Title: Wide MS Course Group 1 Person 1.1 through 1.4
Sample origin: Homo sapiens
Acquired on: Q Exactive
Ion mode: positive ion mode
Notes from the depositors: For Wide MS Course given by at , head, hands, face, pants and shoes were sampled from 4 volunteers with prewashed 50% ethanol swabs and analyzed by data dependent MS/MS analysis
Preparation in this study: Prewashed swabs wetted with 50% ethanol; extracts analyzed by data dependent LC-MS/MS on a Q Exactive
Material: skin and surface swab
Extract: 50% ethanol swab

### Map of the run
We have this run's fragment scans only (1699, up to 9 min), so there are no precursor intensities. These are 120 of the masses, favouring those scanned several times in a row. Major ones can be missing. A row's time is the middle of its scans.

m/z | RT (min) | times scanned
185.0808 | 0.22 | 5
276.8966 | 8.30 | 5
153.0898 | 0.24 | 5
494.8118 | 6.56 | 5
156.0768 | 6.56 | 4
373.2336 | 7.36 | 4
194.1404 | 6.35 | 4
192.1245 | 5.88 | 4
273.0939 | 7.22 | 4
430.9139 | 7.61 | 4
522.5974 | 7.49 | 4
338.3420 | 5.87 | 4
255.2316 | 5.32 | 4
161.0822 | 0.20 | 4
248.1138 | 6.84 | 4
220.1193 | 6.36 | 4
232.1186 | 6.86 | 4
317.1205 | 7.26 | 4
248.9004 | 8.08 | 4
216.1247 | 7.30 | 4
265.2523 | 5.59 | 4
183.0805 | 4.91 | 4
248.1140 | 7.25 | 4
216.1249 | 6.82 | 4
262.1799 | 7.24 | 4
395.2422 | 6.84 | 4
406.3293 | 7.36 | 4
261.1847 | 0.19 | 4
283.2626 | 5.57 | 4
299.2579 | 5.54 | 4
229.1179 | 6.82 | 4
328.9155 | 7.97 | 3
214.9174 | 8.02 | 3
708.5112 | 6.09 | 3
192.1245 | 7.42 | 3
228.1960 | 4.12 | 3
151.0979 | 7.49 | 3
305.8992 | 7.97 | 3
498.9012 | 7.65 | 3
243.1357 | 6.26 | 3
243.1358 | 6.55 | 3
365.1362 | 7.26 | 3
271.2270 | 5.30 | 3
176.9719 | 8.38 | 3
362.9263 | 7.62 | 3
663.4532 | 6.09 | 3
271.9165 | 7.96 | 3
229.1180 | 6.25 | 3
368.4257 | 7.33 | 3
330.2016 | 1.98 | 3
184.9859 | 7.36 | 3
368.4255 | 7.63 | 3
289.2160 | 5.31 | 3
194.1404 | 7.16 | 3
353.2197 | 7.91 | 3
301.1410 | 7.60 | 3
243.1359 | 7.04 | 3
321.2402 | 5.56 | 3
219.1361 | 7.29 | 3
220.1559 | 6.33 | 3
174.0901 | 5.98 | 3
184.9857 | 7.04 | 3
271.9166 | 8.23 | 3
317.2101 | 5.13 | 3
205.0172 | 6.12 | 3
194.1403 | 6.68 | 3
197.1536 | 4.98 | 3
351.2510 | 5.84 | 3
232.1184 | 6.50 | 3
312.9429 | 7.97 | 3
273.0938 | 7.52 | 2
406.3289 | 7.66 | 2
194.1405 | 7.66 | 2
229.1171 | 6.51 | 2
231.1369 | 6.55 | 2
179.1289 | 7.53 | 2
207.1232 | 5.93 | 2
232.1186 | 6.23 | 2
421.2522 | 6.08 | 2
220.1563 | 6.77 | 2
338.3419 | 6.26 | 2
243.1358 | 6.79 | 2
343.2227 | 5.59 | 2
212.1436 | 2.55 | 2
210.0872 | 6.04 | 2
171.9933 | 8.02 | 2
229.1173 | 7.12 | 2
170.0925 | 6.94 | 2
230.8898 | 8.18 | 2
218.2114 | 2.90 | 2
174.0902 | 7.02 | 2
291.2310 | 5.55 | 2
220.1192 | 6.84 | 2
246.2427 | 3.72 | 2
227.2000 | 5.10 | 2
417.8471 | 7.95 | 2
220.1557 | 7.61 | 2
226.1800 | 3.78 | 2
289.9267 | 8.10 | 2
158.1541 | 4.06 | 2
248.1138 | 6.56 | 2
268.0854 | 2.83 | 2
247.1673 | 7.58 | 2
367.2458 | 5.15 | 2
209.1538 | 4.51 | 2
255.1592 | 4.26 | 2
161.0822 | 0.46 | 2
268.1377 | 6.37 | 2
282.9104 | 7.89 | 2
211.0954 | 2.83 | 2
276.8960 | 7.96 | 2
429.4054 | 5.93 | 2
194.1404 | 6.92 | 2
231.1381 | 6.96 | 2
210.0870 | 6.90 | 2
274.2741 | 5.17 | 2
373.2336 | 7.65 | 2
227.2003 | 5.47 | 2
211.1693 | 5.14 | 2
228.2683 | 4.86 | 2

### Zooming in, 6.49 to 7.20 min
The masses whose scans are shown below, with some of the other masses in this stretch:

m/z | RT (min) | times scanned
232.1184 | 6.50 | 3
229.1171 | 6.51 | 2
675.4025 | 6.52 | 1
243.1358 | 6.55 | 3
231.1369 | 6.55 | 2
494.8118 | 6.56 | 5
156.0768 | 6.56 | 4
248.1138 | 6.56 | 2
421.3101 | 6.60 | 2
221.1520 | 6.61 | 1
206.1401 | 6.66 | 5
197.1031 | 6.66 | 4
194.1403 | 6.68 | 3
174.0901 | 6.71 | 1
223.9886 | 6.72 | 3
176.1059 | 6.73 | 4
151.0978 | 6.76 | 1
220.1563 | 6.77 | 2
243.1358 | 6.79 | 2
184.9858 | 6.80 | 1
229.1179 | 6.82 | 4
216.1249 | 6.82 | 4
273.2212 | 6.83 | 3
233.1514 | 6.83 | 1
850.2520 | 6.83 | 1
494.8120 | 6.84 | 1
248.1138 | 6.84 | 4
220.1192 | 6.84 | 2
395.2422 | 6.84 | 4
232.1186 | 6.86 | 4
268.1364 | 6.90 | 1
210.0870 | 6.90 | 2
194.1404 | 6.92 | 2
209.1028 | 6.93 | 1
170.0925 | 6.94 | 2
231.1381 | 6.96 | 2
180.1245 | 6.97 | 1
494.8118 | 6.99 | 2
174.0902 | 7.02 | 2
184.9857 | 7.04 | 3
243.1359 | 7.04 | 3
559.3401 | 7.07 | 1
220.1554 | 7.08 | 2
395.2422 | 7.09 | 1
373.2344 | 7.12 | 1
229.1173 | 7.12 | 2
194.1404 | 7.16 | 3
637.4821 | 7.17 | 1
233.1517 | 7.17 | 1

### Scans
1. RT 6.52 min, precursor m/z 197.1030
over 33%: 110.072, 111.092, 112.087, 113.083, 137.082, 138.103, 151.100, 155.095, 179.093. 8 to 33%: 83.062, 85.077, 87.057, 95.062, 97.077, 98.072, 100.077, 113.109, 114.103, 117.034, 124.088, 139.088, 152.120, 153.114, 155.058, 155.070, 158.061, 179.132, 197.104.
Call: C8H13N4O2+; most likely C8H12N4O2 as [M+H]+. No structure assigned. (p = 0.84).
Structure candidates for C8H12N4O2 [M+H]+, most likely first: 0.09 2-acetamido-3-(1H-imidazol-5-yl)propanamide, CC(=O)NC(Cc1cnc[nH]1)C(N)=O | 0.06 N-acetyl-2-amino-3-(1H-imidazol-5-yl)propanamide, CC(=O)NC(=O)C(N)Cc1cnc[nH]1 | 0.03 CC(=N)NC(Cc1cnc[nH]1)C(=O)O (in silico) | 0.82 not listed
Peaks: 98.072: C4H8N3+ (C4H5NO2 lost) | 110.072: C5H8N3+ (C3H5NO2 lost) | 111.092: C6H11N2+ (C2H2N2O2 lost) | 112.087: C5H10N3+ (C3H3NO2 lost) | 113.083: C4H9N4+ (C4H4O2 lost) | 114.103: C5H12N3+ (C3HNO2 lost) | 124.088: C6H10N3+ (C2H3NO2 lost) | 137.082: C6H9N4+ (C2H4O2 lost) | 138.103: C7H12N3+ (CHNO2 lost) | 139.088: C7H11N2O+ (CH2N2O lost) | 153.114: C7H13N4+ (CO2 lost) | 155.070: C6H9N3O2+• | 179.093: C8H11N4O+ (H2O lost) | 197.104: C8H13N4O2+ precursor

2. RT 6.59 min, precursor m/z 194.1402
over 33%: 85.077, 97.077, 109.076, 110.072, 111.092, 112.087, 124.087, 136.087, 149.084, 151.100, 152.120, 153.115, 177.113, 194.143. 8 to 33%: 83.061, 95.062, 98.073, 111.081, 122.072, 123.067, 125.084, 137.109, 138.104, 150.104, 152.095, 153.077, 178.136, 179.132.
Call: Precursor loses NH3 to 177.113, C3H6 to 152.095, C2H7N to 149.084. Tentative formulas, best first: C9H16N5+ 0.83. If right, neutral C9H15N5, [M+H]+. Assuming C9H16N5+: fragments: 136.087 C7H10N3+, 124.087 C6H10N3+, 123.067 C5H7N4+, 122.072 C6H8N3+, 112.087 C5H10N3+, 111.092 C6H11N2+, 110.072 C5H8N3+, 109.076 C6H9N2+, 97.077 C5H9N2+, 85.077 C4H9N2+, 83.061 C4H7N2+.

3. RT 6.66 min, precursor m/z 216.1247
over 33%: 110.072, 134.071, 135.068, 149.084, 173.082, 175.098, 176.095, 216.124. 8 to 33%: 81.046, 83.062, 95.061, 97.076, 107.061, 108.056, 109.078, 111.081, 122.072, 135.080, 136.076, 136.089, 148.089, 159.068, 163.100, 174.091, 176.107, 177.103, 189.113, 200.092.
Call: Tentative composition C11H14N5+. The call may need more than this one scan. (p = 0.78).
Peaks: 95.061: C5H7N2+ (C6H7N3 lost) | 97.076: C5H9N2+ (C6H5N3 lost) | 107.061: C6H7N2+ (C5H7N3 lost) | 108.056: C5H6N3+ (C6H8N2 lost) | 110.072: C5H8N3+ (C6H6N2 lost) | 122.072: C6H8N3+ (C5H6N2 lost) | 134.071: C7H8N3+ (C4H6N2 lost) | 135.080: C7H9N3+• | 173.082: C9H9N4+ (C2H5N lost) | 174.091: C9H10N4+• | 175.098: C9H11N4+ (C2H3N lost) | 176.107: C9H12N4+• | 189.113: C10H13N4+ (HCN lost) | 216.124: C11H14N5+ precursor

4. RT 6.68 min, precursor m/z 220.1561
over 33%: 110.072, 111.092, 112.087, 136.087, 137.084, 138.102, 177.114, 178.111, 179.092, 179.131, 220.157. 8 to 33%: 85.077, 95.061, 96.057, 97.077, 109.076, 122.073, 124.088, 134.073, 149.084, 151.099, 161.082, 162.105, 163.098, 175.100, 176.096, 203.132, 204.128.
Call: Tentative composition C11H18N5+.

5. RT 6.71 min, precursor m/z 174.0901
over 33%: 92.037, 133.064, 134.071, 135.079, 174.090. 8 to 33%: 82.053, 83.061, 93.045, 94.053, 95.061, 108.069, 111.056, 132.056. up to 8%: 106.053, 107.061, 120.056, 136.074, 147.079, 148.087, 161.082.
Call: Small ions: 134.071 C7H8N3+, 132.056 C7H6N3+, 120.056 C6H6N3+, 107.061 C6H7N2+.

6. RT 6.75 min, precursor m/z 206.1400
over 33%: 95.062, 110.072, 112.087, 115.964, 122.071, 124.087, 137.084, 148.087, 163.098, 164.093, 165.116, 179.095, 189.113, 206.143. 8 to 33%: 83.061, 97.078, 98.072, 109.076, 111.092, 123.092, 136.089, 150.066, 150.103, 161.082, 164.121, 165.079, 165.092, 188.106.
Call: Precursor loses NH3 to 189.113, C3H6 to 164.093, C2H7N to 161.082. Small ions: 150.103 C8H12N3+, 148.087 C8H10N3+, 124.087 C6H10N3+, 123.092 C7H11N2+, 122.071 C6H8N3+, 112.087 C5H10N3+, 111.092 C6H11N2+, 110.072 C5H8N3+, 109.076 C6H9N2+, 98.072 C4H8N3+, 83.061 C4H7N2+. Possible markers: 110.072 (histidine immonium).

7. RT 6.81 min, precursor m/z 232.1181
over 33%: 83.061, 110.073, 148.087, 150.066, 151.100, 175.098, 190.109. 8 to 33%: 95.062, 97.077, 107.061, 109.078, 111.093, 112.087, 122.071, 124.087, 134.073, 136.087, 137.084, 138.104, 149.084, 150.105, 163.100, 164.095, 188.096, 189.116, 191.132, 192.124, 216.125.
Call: Precursor loses C2H2O to 190.109. Small ions: 150.066 C7H8N3O+, 148.087 C8H10N3+, 136.087 C7H10N3+, 124.087 C6H10N3+, 122.071 C6H8N3+, 112.087 C5H10N3+, 107.061 C6H7N2+, 83.061 C4H7N2+.

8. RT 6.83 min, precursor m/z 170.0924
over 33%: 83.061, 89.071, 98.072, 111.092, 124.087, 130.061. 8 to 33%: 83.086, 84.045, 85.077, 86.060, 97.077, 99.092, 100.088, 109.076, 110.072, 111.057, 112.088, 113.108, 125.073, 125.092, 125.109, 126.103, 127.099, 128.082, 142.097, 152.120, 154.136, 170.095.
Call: C7H12N3O2+; most likely C7H11N3O2 as [M+H]+. No structure assigned. (p = 0.82).
Peaks: 83.061: C4H7N2+ (C3H5NO2 lost) | 83.086: C6H11+ (CHN3O2 lost) | 84.045: C4H6NO+ (C3H6N2O lost) | 85.077: C4H9N2+ (C3H3NO2 lost) | 86.060: C4H8NO+ (C3H4N2O lost) | 89.071: C3H9N2O+ (C4H3NO lost) | 97.077: C5H9N2+ (C2H3NO2 lost) | 98.072: C4H8N3+ (C3H4O2 lost) | 99.092: C5H11N2+ (C2HNO2 lost) | 109.076: C6H9N2+ (CH3NO2 lost) | 110.072: C5H8N3+ (C2H4O2 lost) | 111.092: C6H11N2+ (CHNO2 lost) | 124.087: C6H10N3+ (CH2O2 lost) | 126.103: C6H12N3+ (CO2 lost) | 128.082: C5H10N3O+ (C2H2O lost) | 130.061: C4H8N3O2+ (C3H4 lost) | 142.097: C6H12N3O+ (CO lost)

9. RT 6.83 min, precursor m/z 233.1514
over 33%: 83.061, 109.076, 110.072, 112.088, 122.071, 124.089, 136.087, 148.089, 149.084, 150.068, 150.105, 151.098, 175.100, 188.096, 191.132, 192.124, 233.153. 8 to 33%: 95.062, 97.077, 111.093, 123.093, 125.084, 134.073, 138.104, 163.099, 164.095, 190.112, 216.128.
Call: Tentative composition C11H17N6+. This ion alone may not settle the call.

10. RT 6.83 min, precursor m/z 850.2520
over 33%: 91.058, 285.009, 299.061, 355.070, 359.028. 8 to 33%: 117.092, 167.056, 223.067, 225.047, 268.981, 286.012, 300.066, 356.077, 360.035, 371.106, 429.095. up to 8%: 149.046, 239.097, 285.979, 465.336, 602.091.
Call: Reads as siloxane background ion. (p = 0.95)

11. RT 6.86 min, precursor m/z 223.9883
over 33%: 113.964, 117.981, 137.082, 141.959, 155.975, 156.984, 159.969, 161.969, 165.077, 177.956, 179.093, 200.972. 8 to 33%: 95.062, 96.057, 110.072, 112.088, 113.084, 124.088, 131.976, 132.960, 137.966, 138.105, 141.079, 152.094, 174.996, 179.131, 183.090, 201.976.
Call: Reads as inorganic or metal-containing ion. This scan alone may not settle the call. (p = 0.78)

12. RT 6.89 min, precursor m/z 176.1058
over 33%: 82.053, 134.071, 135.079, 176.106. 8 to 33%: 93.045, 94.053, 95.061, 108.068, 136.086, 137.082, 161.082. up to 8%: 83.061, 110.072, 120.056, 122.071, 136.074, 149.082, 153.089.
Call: Small ions: 134.071 C7H8N3+, 122.071 C6H8N3+, 120.056 C6H6N3+, 110.072 C5H8N3+.

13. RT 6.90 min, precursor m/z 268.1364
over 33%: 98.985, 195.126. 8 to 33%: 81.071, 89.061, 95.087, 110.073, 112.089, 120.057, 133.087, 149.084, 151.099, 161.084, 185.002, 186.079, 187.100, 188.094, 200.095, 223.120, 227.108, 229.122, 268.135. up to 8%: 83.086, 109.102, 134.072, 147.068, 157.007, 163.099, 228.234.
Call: Small ions: 109.102 C8H13+.

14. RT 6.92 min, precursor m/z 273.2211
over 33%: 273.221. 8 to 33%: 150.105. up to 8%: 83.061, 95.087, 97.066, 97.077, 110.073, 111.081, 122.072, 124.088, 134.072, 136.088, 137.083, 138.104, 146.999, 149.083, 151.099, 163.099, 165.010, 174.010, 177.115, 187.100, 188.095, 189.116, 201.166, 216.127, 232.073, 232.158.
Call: Tentative composition C19H29O+. This scan alone may not settle the call.

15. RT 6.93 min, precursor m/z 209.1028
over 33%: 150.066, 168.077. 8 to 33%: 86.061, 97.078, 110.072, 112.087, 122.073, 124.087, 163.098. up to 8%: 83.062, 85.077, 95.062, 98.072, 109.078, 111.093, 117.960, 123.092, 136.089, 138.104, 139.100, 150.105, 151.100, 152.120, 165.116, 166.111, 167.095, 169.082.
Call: Tentative composition C9H13N4O2+. (p = 0.88).
Peaks: 86.061: C4H8NO+ (C5H5N3O lost) | 98.072: C4H8N3+ (C5H5NO2 lost) | 110.072: C5H8N3+ (C4H5NO2 lost) | 112.087: C5H10N3+ (C4H3NO2 lost) | 123.092: C7H11N2+ (C2H2N2O2 lost) | 124.087: C6H10N3+ (C3H3NO2 lost) | 150.066: C7H8N3O+ (C2H5NO lost) | 163.098: C8H11N4+ (CH2O2 lost) | 168.077: C7H10N3O2+ (C2H3N lost)

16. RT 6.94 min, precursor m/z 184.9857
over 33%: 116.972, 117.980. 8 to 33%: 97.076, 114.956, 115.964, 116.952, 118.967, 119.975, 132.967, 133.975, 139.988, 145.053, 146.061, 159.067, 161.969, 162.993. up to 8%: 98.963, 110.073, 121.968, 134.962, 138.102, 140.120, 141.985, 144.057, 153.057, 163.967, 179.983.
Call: Reads as inorganic or metal-containing ion. (p = 0.80)

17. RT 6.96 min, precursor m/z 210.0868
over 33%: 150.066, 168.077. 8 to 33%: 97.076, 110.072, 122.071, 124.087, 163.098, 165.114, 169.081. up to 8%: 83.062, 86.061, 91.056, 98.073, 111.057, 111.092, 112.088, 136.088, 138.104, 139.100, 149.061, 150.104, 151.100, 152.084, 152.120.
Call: Tentative composition C9H12N3O3+. (p = 0.85).
Peaks: 83.062: C4H7N2+ (C5H5NO3 lost) | 97.076: C5H9N2+ (C4H3NO3 lost) | 110.072: C5H8N3+ (C4H4O3 lost) | 111.092: C6H11N2+ (C3HNO3 lost) | 122.071: C6H8N3+ (C3H4O3 lost) | 124.087: C6H10N3+ (C3H2O3 lost) | 138.104: C7H12N3+ (C2O3 lost) | 150.066: C7H8N3O+ (C2H4O2 lost) | 168.077: C7H10N3O2+ (C2H2O lost)

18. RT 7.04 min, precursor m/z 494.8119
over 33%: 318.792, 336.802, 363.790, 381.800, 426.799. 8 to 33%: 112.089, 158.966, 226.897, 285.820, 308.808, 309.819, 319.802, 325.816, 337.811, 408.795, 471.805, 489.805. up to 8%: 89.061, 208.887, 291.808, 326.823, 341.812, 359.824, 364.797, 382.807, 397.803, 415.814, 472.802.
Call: Reads as inorganic or metal-containing ion. (p = 0.80)

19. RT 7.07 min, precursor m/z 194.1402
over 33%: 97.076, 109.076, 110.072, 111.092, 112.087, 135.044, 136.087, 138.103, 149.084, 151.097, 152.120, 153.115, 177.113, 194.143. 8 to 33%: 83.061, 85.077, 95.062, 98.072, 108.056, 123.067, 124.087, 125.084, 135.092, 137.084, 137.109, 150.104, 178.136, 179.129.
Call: Precursor loses NH3 to 177.113, C2H7N to 149.084. Tentative formulas, best first: C9H16N5+ 0.74. If right, neutral C9H15N5, [M+H]+. Assuming C9H16N5+: fragments: 151.097 C7H11N4+, 138.103 C7H12N3+, 136.087 C7H10N3+, 135.092 C8H11N2+, 124.087 C6H10N3+, 123.067 C5H7N4+, 112.087 C5H10N3+, 111.092 C6H11N2+, 110.072 C5H8N3+, 109.076 C6H9N2+, 108.056 C5H6N3+, 98.072 C4H8N3+, 97.076 C5H9N2+, 85.077 C4H9N2+, 83.061 C4H7N2+.

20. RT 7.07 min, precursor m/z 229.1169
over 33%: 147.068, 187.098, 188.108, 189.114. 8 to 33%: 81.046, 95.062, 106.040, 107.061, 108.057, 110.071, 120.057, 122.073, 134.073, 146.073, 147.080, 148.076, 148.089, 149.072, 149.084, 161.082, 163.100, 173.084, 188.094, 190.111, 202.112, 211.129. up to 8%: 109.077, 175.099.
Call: Small ions: 110.071 C5H8N3+, 107.061 C6H7N2+, 106.040 C5H4N3+. Possible markers: 110.071 (histidine immonium).

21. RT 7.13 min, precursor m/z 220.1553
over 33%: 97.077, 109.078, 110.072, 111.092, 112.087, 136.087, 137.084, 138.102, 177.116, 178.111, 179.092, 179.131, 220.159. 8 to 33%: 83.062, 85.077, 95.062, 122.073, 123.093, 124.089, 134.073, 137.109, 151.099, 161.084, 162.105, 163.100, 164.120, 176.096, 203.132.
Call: Small ions: 138.102 C7H12N3+, 136.087 C7H10N3+, 112.087 C5H10N3+, 111.092 C6H11N2+, 110.072 C5H8N3+, 97.077 C5H9N2+. Possible markers: 110.072 (histidine immonium).

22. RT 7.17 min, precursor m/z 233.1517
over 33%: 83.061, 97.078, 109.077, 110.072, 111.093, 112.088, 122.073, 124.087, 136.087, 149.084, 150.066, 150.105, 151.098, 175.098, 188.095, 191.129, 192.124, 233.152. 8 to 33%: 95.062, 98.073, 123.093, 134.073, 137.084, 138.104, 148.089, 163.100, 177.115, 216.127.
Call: Tentative composition C11H17N6+. This ion alone may not settle the call.

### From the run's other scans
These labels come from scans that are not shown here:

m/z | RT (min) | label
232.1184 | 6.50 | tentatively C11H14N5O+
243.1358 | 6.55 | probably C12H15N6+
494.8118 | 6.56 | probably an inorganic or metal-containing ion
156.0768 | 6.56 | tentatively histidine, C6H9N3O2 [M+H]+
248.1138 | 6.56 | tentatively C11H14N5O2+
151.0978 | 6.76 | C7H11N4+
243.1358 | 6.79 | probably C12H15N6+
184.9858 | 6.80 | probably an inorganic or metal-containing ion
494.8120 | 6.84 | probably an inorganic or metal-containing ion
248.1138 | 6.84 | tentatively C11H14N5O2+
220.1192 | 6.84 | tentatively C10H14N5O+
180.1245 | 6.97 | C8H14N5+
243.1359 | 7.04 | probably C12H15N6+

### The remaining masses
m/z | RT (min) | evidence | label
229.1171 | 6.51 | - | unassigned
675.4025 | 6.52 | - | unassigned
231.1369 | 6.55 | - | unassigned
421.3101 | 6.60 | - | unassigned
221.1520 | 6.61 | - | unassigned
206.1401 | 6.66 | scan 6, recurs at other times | unassigned (perhaps background, or a peak's tail)
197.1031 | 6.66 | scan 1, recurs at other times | probably C8H12N4O2 [M+H]+ (perhaps background, or a peak's tail)
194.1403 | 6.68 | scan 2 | unassigned
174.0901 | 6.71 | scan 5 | unassigned
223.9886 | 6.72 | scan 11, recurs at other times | probably an inorganic or metal-containing ion (perhaps background, or a peak's tail)
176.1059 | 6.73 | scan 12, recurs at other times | unassigned (perhaps background, or a peak's tail)
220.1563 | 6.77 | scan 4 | tentatively C11H18N5+
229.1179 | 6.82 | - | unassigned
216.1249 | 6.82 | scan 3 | tentatively C11H14N5+
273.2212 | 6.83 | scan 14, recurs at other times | tentatively C19H29O+ (perhaps background, or a peak's tail)
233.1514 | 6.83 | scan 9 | tentatively C11H17N6+
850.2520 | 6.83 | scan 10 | probably a siloxane background ion
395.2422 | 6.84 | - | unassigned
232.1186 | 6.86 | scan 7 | unassigned
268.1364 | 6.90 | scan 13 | unassigned
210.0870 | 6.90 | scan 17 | tentatively C9H12N3O3+
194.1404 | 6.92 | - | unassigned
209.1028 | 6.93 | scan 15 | tentatively C9H13N4O2+
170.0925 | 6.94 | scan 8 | probably C7H11N3O2 [M+H]+
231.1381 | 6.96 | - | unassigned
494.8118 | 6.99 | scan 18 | probably an inorganic or metal-containing ion
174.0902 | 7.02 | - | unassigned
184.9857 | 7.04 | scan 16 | probably an inorganic or metal-containing ion
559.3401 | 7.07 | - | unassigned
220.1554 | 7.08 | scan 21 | unassigned
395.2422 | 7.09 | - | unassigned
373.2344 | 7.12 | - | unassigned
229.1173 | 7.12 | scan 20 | unassigned
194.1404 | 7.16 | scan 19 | unassigned
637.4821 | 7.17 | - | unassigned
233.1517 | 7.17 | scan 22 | tentatively C11H17N6+